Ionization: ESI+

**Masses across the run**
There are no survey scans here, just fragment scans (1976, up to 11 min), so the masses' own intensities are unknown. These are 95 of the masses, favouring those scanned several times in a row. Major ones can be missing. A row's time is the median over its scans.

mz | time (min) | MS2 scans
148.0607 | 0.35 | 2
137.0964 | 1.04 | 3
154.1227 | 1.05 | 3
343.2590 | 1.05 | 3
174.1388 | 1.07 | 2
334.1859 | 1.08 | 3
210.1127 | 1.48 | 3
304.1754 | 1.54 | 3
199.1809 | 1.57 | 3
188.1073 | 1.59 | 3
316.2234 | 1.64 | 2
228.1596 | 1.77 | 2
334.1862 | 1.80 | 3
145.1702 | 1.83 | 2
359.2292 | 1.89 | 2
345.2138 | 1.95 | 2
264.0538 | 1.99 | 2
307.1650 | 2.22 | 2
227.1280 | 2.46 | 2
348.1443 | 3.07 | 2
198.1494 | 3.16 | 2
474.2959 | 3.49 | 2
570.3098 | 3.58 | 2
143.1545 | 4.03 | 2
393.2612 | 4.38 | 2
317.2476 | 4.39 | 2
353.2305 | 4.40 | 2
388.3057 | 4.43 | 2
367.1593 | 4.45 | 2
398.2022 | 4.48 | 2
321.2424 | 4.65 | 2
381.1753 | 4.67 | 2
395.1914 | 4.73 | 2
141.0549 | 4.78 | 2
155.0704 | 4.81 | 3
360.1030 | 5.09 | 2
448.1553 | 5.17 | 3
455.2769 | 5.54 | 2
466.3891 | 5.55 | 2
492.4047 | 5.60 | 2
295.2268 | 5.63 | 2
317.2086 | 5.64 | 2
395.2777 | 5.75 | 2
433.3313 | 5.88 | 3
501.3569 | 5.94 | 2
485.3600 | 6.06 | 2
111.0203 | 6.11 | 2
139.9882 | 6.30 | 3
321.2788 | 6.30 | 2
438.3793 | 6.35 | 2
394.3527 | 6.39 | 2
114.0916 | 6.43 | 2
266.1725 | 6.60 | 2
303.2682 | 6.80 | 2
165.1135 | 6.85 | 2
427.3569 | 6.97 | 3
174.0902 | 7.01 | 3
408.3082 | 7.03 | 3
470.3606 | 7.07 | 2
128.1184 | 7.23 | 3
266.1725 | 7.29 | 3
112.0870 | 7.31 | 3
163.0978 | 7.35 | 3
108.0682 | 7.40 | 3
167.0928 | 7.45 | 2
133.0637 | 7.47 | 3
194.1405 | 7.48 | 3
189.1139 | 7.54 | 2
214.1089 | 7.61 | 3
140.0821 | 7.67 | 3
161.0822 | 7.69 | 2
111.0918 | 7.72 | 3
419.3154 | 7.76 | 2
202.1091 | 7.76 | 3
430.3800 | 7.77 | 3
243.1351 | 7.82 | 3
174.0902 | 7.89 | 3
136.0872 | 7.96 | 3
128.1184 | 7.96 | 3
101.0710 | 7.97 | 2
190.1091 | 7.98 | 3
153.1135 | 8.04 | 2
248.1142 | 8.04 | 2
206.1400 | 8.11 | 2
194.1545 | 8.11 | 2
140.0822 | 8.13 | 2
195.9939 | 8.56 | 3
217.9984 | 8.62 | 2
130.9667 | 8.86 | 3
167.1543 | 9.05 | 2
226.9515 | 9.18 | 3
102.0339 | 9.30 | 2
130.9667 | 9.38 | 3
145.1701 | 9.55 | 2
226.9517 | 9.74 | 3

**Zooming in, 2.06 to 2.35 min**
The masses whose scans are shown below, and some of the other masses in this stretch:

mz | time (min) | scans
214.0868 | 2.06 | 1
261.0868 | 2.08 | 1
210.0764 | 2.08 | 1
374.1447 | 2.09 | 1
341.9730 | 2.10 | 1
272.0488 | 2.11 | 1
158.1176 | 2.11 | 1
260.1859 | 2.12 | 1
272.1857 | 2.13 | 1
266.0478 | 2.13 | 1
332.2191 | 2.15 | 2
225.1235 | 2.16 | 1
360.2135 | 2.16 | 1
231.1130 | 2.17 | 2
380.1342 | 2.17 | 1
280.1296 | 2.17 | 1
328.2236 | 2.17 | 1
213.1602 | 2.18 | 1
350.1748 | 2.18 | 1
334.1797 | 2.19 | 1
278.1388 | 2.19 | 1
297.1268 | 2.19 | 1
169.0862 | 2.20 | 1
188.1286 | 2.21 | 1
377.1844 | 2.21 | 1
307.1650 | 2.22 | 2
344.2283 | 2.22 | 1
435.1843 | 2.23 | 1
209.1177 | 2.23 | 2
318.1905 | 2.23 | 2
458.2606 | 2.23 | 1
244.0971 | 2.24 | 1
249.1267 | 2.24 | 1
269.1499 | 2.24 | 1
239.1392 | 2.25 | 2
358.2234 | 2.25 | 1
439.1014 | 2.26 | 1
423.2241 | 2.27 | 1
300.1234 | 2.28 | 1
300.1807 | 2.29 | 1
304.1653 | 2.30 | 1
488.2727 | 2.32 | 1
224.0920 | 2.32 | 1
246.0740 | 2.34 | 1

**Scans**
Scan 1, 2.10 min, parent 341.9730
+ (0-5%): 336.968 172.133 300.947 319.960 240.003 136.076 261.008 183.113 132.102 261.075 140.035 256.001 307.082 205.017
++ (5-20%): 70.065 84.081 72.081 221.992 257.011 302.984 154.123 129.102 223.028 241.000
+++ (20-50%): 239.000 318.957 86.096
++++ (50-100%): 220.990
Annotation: Small ions: 129.102 C6H13N2O+, 86.096 C5H12N+, 84.081 C5H10N+, 72.081 C4H10N+, 70.065 C4H8N+. No formula scored well. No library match.

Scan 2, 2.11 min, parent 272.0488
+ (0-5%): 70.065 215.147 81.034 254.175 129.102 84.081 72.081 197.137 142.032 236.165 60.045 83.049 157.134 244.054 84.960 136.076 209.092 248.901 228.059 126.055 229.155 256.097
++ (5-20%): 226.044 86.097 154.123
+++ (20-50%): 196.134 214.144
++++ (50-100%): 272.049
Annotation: Neutral losses: CH2O2 to 226.044. Small ions: 81.034 C5H5O+, 70.065 C4H8N+, 60.045 C2H6NO+. No formula scored well. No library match.

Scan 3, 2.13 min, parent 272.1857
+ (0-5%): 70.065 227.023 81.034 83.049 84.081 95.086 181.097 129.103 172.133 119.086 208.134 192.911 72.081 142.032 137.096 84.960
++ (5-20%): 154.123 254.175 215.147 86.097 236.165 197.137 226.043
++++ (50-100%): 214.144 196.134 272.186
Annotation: Ion C14H26NO4+, likely [M+H]+ of C14H25NO4; structure open. Confidence 0.78.
Peak assignments:
70.065 C4H8N+
81.034 C5H5O+
86.097 C5H12N+
154.123 C9H16NO+
196.134 C11H18NO2+ (loss of C3H8O2)
214.144 C11H20NO3+ (loss of C3H6O)
236.165 C14H22NO2+ (loss of 2 H2O)
254.175 C14H24NO3+ (loss of H2O)
272.186 C14H26NO4+ (precursor)

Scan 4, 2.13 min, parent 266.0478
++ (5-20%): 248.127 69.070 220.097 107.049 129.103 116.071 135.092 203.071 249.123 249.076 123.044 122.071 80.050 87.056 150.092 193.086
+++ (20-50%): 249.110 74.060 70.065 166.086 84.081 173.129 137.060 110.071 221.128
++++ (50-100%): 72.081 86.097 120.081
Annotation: Small ions: 137.060 C8H9O2+, 123.044 C7H7O2+, 120.081 C8H10N+, 107.049 C7H7O+, 80.050 C5H6N+, 70.065 C4H8N+, 69.070 C5H9+. Candidate ion formulas, none certain: C12H12NO4S+ 0.38. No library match.

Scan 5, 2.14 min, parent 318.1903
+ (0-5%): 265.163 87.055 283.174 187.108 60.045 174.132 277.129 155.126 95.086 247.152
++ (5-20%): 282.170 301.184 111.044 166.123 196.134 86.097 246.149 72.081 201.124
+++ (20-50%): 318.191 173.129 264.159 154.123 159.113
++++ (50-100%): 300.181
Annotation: Ion C15H28NO6+, likely [M+H]+ of C15H27NO6; structure open. A better scan would help confirm this. Confidence 0.81.
Peak assignments:
72.081 C4H10N+
86.097 C5H12N+
111.044 C6H7O2+
154.123 C9H16NO+
166.123 C10H16NO+
196.134 C11H18NO2+
246.149 C15H20NO2+
264.159 C15H22NO3+ (loss of 3 H2O)
282.170 C15H24NO4+ (loss of 2 H2O)
300.181 C15H26NO5+ (loss of H2O)
318.191 C15H28NO6+ (precursor)

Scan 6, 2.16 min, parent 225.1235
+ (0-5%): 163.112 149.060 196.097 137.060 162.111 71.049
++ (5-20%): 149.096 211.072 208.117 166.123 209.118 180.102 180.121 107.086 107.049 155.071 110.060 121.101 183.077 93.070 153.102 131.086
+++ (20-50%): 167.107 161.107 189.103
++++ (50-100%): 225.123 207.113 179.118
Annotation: Ion C11H17N2O3+, likely [M+H]+ of C11H16N2O3; structure open. Confidence 0.93.
Peak assignments:
71.049 C4H7O+
93.070 C7H9+
107.049 C7H7O+
107.086 C8H11+
110.060 C6H8NO+
121.101 C9H13+
131.086 C10H11+ (loss of CH6N2O3)
137.060 C8H9O2+ (loss of C3H8N2O)
149.060 C9H9O2+ (loss of C2H8N2O)
149.096 C10H13O+ (loss of CH4N2O2)
153.102 C8H13N2O+ (loss of C3H4O2)
155.071 C8H11O3+ (loss of C3H6N2)
161.107 C10H13N2+ (loss of CH2O2 + H2O)
166.123 C10H16NO+ (loss of CHNO2)
167.107 C10H15O2+ (loss of CH2N2O)
179.118 C10H15N2O+ (loss of CH2O2)
180.102 C10H14NO2+ (loss of CH3NO)
183.077 C8H11N2O3+ (loss of C3H6)
189.103 C11H13N2O+ (loss of 2 H2O)
196.097 C10H14NO3+ (loss of CH3N)
207.113 C11H15N2O2+ (loss of H2O)
225.123 C11H17N2O3+ (precursor)

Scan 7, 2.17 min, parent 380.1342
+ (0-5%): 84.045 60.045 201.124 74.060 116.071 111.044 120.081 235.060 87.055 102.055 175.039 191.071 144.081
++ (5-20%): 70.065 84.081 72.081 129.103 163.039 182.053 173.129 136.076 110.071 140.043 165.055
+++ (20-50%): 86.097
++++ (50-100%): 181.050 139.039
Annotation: Composition C18H22NO8+; not identified further. Confidence 0.94.
Peak assignments:
139.039 C7H7O3+
163.039 C9H7O3+
165.055 C9H9O3+
181.050 C9H9O4+

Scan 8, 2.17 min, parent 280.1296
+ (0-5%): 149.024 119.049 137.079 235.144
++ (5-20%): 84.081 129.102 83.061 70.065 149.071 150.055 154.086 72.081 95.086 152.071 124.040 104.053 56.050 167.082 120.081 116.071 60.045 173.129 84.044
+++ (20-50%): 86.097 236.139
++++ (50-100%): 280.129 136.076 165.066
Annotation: Neutral losses: CO2 to 236.139. Small ions: 167.082 C8H11N2O2+, 154.086 C8H12NO2+, 152.071 C8H10NO2+, 136.076 C8H10NO+, 129.102 C6H13N2O+, 124.040 C6H6NO2+, 120.081 C8H10N+, 116.071 C5H10NO2+, 95.086 C7H11+, 86.097 C5H12N+, 84.081 C5H10N+, 84.044 C4H6NO+, 83.061 C4H7N2+, 72.081 C4H10N+, 70.065 C4H8N+, 60.045 C2H6NO+, 56.050 C3H6N+. Candidate ion formulas, none certain: C13H18N3O4+ 0.38. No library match.

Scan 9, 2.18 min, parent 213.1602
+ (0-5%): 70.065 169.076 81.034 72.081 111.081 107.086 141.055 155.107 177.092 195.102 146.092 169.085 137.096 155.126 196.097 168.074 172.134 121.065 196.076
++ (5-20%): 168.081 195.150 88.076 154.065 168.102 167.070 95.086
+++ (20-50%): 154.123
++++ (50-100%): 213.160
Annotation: Tentative composition C11H21N2O2+. Another ion of the same compound would help confirm this. Confidence 0.61.
Peak assignments:
70.065 C4H8N+
72.081 C4H10N+
81.034 C5H5O+
88.076 C4H10NO+
95.086 C7H11+
107.086 C8H11+
111.081 C7H11O+
121.065 C8H9O+
137.096 C9H13O+ (loss of C2H8N2O)
154.123 C9H16NO+ (loss of C2H5NO)
155.107 C9H15O2+ (loss of C2H6N2)
168.102 C9H14NO2+ (loss of C2H7N)
172.134 C9H18NO2+ (loss of C2H3N)
195.150 C11H19N2O+ (loss of H2O)
213.160 C11H21N2O2+ (precursor)

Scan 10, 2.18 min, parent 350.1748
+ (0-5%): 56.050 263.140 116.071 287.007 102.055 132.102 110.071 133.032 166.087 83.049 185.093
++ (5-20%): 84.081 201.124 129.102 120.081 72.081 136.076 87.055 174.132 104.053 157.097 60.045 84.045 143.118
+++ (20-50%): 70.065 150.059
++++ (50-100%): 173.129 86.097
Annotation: Ion C14H28N3O5S+, likely [M+H]+ of C14H27N3O5S; structure open. Confidence 0.98. Class: Carboxylic acids and derivatives.
Peak assignments:
56.050 C3H6N+
60.045 C2H6NO+
70.065 C4H8N+
72.081 C4H10N+
84.045 C4H6NO+
84.081 C5H10N+
86.097 C5H12N+
87.055 C3H7N2O+
102.055 C4H8NO2+
104.053 C4H10NS+
116.071 C5H10NO2+
120.081 C8H10N+
129.102 C6H13N2O+
132.102 C6H14NO2+
136.076 C8H10NO+
143.118 C7H15N2O+
150.059 C5H12NO2S+
157.097 C7H13N2O2+
173.129 C8H17N2O2+
201.124 C9H17N2O3+
263.140 C14H19N2O3+

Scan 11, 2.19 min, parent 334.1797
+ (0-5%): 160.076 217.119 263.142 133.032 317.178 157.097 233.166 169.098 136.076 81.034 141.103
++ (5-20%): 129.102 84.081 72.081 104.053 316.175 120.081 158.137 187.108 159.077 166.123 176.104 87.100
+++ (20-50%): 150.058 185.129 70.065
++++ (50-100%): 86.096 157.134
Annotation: Ion C14H28N3O4S+, likely [M+H]+ of C14H27N3O4S; structure open. Confidence 0.96.
Peak assignments:
70.065 C4H8N+
72.081 C4H10N+
84.081 C5H10N+
86.096 C5H12N+
104.053 C4H10NS+
120.081 C8H10N+
129.102 C6H13N2O+
133.032 C5H9O2S+
150.058 C5H12NO2S+
157.134 C8H17N2O+
159.077 C6H11N2O3+
160.076 C10H10NO+
166.123 C10H16NO+
176.104 C6H14N3O3+
185.129 C9H17N2O2+
187.108 C8H15N2O3+
217.119 C9H17N2O4+
263.142 C11H23N2O3S+ (loss of C3H5NO)

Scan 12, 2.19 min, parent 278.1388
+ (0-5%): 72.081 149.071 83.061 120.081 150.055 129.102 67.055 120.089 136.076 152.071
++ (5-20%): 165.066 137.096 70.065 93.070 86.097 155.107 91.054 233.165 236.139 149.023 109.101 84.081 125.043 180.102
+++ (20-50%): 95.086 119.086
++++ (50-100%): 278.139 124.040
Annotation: Composition C15H20NO4+; not identified further. Confidence 0.95.
Peak assignments:
67.055 C5H7+
70.065 C4H8N+
72.081 C4H10N+
84.081 C5H10N+
86.097 C5H12N+
91.054 C7H7+
93.070 C7H9+
95.086 C7H11+
109.101 C8H13+
119.086 C9H11+
120.081 C8H10N+
124.040 C6H6NO2+
137.096 C9H13O+
149.023 C8H5O3+
150.055 C8H8NO2+
155.107 C9H15O2+
180.102 C10H14NO2+ (loss of C5H6O2)
278.139 C15H20NO4+ (precursor)

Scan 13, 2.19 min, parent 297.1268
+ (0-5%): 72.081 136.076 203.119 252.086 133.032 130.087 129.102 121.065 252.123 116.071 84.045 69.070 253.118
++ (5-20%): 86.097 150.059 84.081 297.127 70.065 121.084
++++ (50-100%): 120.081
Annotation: Formula C14H20N2O3S, ion [M+H]+. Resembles H-Phe-Met-OH (CSCCC(NC(=O)C(N)Cc1ccccc1)C(=O)O) but not peak for peak; possibly an isomer. Class: Organic acids and derivatives > Carboxylic acids and derivatives.
Peak assignments:
70.065 C4H8N+
72.081 C4H10N+
84.081 C5H10N+
86.097 C5H12N+
120.081 C8H10N+
130.087 C6H12NO2+
133.032 C5H9O2S+
136.076 C8H10NO+
150.059 C5H12NO2S+
203.119 C12H15N2O+ (loss of C2H6O2S)
297.127 C14H21N2O3S+ (precursor)

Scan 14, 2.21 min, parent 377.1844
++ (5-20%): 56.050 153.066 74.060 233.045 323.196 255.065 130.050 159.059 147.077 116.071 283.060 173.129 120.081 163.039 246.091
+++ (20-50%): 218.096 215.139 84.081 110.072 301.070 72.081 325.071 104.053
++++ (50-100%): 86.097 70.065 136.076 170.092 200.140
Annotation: Small ions: 173.129 C8H17N2O2+, 170.092 C7H12N3O2+, 153.066 C7H9N2O2+, 147.077 C5H11N2O3+, 136.076 C8H10NO+, 130.050 C5H8NO3+, 120.081 C8H10N+, 116.071 C5H10NO2+, 110.072 C5H8N3+, 86.097 C5H12N+, 84.081 C5H10N+, 74.060 C3H8NO+, 72.081 C4H10N+, 70.065 C4H8N+, 56.050 C3H6N+. No formula scored well. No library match.

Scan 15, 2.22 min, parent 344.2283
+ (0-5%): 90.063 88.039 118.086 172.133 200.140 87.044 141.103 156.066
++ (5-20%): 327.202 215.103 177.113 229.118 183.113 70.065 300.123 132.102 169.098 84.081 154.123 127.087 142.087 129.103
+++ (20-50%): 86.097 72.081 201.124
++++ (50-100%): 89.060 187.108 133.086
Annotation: Composition C14H34NO8+; not identified further. Confidence 1.00. Class: Organooxygen compounds.
Peak assignments:
89.060 C4H9O2+
133.086 C6H13O3+
154.123 C9H16NO+
177.113 C8H17O4+
327.202 C14H31O8+ (loss of NH3)

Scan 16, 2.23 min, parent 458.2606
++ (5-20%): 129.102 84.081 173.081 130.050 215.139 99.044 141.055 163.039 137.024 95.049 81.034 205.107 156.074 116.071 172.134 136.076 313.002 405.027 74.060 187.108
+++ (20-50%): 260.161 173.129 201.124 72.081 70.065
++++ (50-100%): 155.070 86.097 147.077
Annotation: Composition C20H36N5O7+; not identified further. Another ion of the same compound would help confirm this. Confidence 0.94.
Peak assignments:
70.065 C4H8N+
72.081 C4H10N+
74.060 C3H8NO+
81.034 C5H5O+
84.081 C5H10N+
86.097 C5H12N+
95.049 C6H7O+
99.044 C5H7O2+
116.071 C5H10NO2+
129.102 C6H13N2O+
130.050 C5H8NO3+
136.076 C8H10NO+
137.024 C7H5O3+
141.055 C7H9O3+
147.077 C5H11N2O3+
155.070 C8H11O3+
163.039 C9H7O3+
172.134 C9H18NO2+
173.081 C8H13O4+
173.129 C8H17N2O2+
187.108 C8H15N2O3+
201.124 C9H17N2O3+
205.107 C9H17O5+
215.139 C10H19N2O3+
260.161 C11H22N3O4+

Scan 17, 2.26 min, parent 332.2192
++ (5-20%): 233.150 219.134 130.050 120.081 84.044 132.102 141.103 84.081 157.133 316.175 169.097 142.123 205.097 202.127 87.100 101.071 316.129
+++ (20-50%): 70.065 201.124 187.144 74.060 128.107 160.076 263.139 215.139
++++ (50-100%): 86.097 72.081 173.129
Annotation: Ion C15H30N3O5+, likely [M+H]+ of C15H29N3O5; structure open. Confidence 0.96.
Peak assignments:
70.065 C4H8N+
72.081 C4H10N+
74.060 C3H8NO+
84.044 C4H6NO+
84.081 C5H10N+
86.097 C5H12N+
101.071 C4H9N2O+
120.081 C8H10N+
128.107 C7H14NO+
130.050 C5H8NO3+
132.102 C6H14NO2+
141.103 C7H13N2O+
142.123 C8H16NO+
157.133 C8H17N2O+
160.076 C10H10NO+
169.097 C8H13N2O2+
173.129 C8H17N2O2+
187.144 C9H19N2O2+
201.124 C9H17N2O3+
215.139 C10H19N2O3+
219.134 C9H19N2O4+
233.150 C10H21N2O4+ (loss of C5H9NO)

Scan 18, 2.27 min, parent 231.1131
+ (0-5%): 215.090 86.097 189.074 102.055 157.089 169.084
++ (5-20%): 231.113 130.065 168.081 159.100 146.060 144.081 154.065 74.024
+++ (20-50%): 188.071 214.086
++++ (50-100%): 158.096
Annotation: Level 2: Tetrahydroharman-3-carboxylic acid | C13H14N2O2 | [M+H]+ | CC1NC(C(=O)O)Cc2c1[nH]c1ccccc21. Compound class: Alkaloids and derivatives / Harmala alkaloids.
Peak assignments:
74.024 C2H4NO2+
102.055 C4H8NO2+
130.065 C9H8N+ indolylmethyl (quinolinium)
144.081 C10H10N+ (loss of C3H5NO2)
146.060 C9H8NO+ (loss of C4H7NO)
154.065 C11H8N+ (loss of C2H7NO2)
158.096 C11H12N+ (loss of C2H3NO2)
168.081 C12H10N+ (loss of CH5NO2)
188.071 C11H10NO2+ (loss of C2H5N)
214.086 C13H12NO2+ (loss of NH3)
231.113 C13H15N2O2+ (precursor)

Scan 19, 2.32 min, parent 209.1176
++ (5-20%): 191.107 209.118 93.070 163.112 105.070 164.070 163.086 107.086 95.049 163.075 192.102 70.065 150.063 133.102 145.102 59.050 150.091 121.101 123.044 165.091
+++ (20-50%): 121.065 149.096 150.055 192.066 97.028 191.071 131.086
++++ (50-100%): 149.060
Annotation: Neutral losses: H2O to 191.107, CH2O2 to 163.112, C2H6O to 163.075, C2H4O2 to 149.096. Small ions: 163.112 C11H15O+, 163.086 C9H11N2O+, 150.091 C9H12NO+, 149.096 C10H13O+, 145.102 C11H13+, 133.102 C10H13+, 131.086 C10H11+, 123.044 C7H7O2+, 121.101 C9H13+, 121.065 C8H9O+, 107.086 C8H11+, 105.070 C8H9+, 97.028 C5H5O2+, 95.049 C6H7O+, 93.070 C7H9+, 70.065 C4H8N+, 59.050 C3H7O+. No formula scored well. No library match.

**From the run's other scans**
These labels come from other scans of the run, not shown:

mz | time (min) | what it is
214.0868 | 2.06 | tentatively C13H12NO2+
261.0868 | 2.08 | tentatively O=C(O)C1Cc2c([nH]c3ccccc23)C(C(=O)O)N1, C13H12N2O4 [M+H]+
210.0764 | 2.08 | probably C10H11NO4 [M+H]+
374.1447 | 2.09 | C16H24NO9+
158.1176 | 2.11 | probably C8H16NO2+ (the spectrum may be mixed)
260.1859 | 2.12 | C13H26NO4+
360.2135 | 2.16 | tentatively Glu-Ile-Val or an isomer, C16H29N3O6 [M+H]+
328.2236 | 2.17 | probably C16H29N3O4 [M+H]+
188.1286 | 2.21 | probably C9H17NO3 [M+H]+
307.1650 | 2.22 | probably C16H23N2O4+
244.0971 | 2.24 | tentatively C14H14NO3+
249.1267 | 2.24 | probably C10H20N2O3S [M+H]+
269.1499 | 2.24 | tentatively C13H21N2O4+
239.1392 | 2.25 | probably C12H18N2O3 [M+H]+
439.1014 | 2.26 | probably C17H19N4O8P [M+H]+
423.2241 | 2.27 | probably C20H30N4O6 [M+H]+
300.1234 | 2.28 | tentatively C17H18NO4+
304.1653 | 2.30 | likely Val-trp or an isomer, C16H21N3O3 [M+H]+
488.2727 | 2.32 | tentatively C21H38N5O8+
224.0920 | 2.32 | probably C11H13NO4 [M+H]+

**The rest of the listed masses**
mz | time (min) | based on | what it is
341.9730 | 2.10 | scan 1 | not assigned
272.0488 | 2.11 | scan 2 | not assigned
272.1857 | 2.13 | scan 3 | probably C14H25NO4 [M+H]+
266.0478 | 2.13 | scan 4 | not assigned
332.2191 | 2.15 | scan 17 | probably C15H29N3O5 [M+H]+
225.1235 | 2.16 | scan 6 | probably C11H16N2O3 [M+H]+
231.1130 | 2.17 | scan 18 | putatively Tetrahydroharman-3-carboxylic acid, C13H14N2O2 [M+H]+
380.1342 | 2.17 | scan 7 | C18H22NO8+
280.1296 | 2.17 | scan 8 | not assigned
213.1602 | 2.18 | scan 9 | tentatively C11H21N2O2+
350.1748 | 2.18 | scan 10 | probably C14H27N3O5S [M+H]+
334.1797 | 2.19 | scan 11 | probably C14H27N3O4S [M+H]+
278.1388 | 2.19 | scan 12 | C15H20NO4+
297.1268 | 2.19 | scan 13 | tentatively H-Phe-Met-OH or an isomer, C14H20N2O3S [M+H]+
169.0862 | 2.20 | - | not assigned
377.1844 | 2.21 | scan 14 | not assigned
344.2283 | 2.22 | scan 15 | C14H34NO8+
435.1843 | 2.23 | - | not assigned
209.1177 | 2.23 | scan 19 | not assigned
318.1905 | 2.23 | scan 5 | probably C15H27NO6 [M+H]+
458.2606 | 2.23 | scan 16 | probably C20H36N5O7+
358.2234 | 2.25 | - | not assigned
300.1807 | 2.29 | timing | probably [M+H-H2O]+ of the molecule that gives 318.1905 (C15H27NO6)
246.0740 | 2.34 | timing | probably [M+Na]+ of the molecule that gives 224.0920 (C11H13NO4)

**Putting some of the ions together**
- At 2.23 min, 2 masses probably come from one molecule, C15H27NO6: 318.1905 [M+H]+ and 300.1807 [M+H-H2O]+.
- At 2.32 min, 2 masses probably come from one molecule, C11H13NO4: 224.0920 [M+H]+ and 246.0740 [M+Na]+.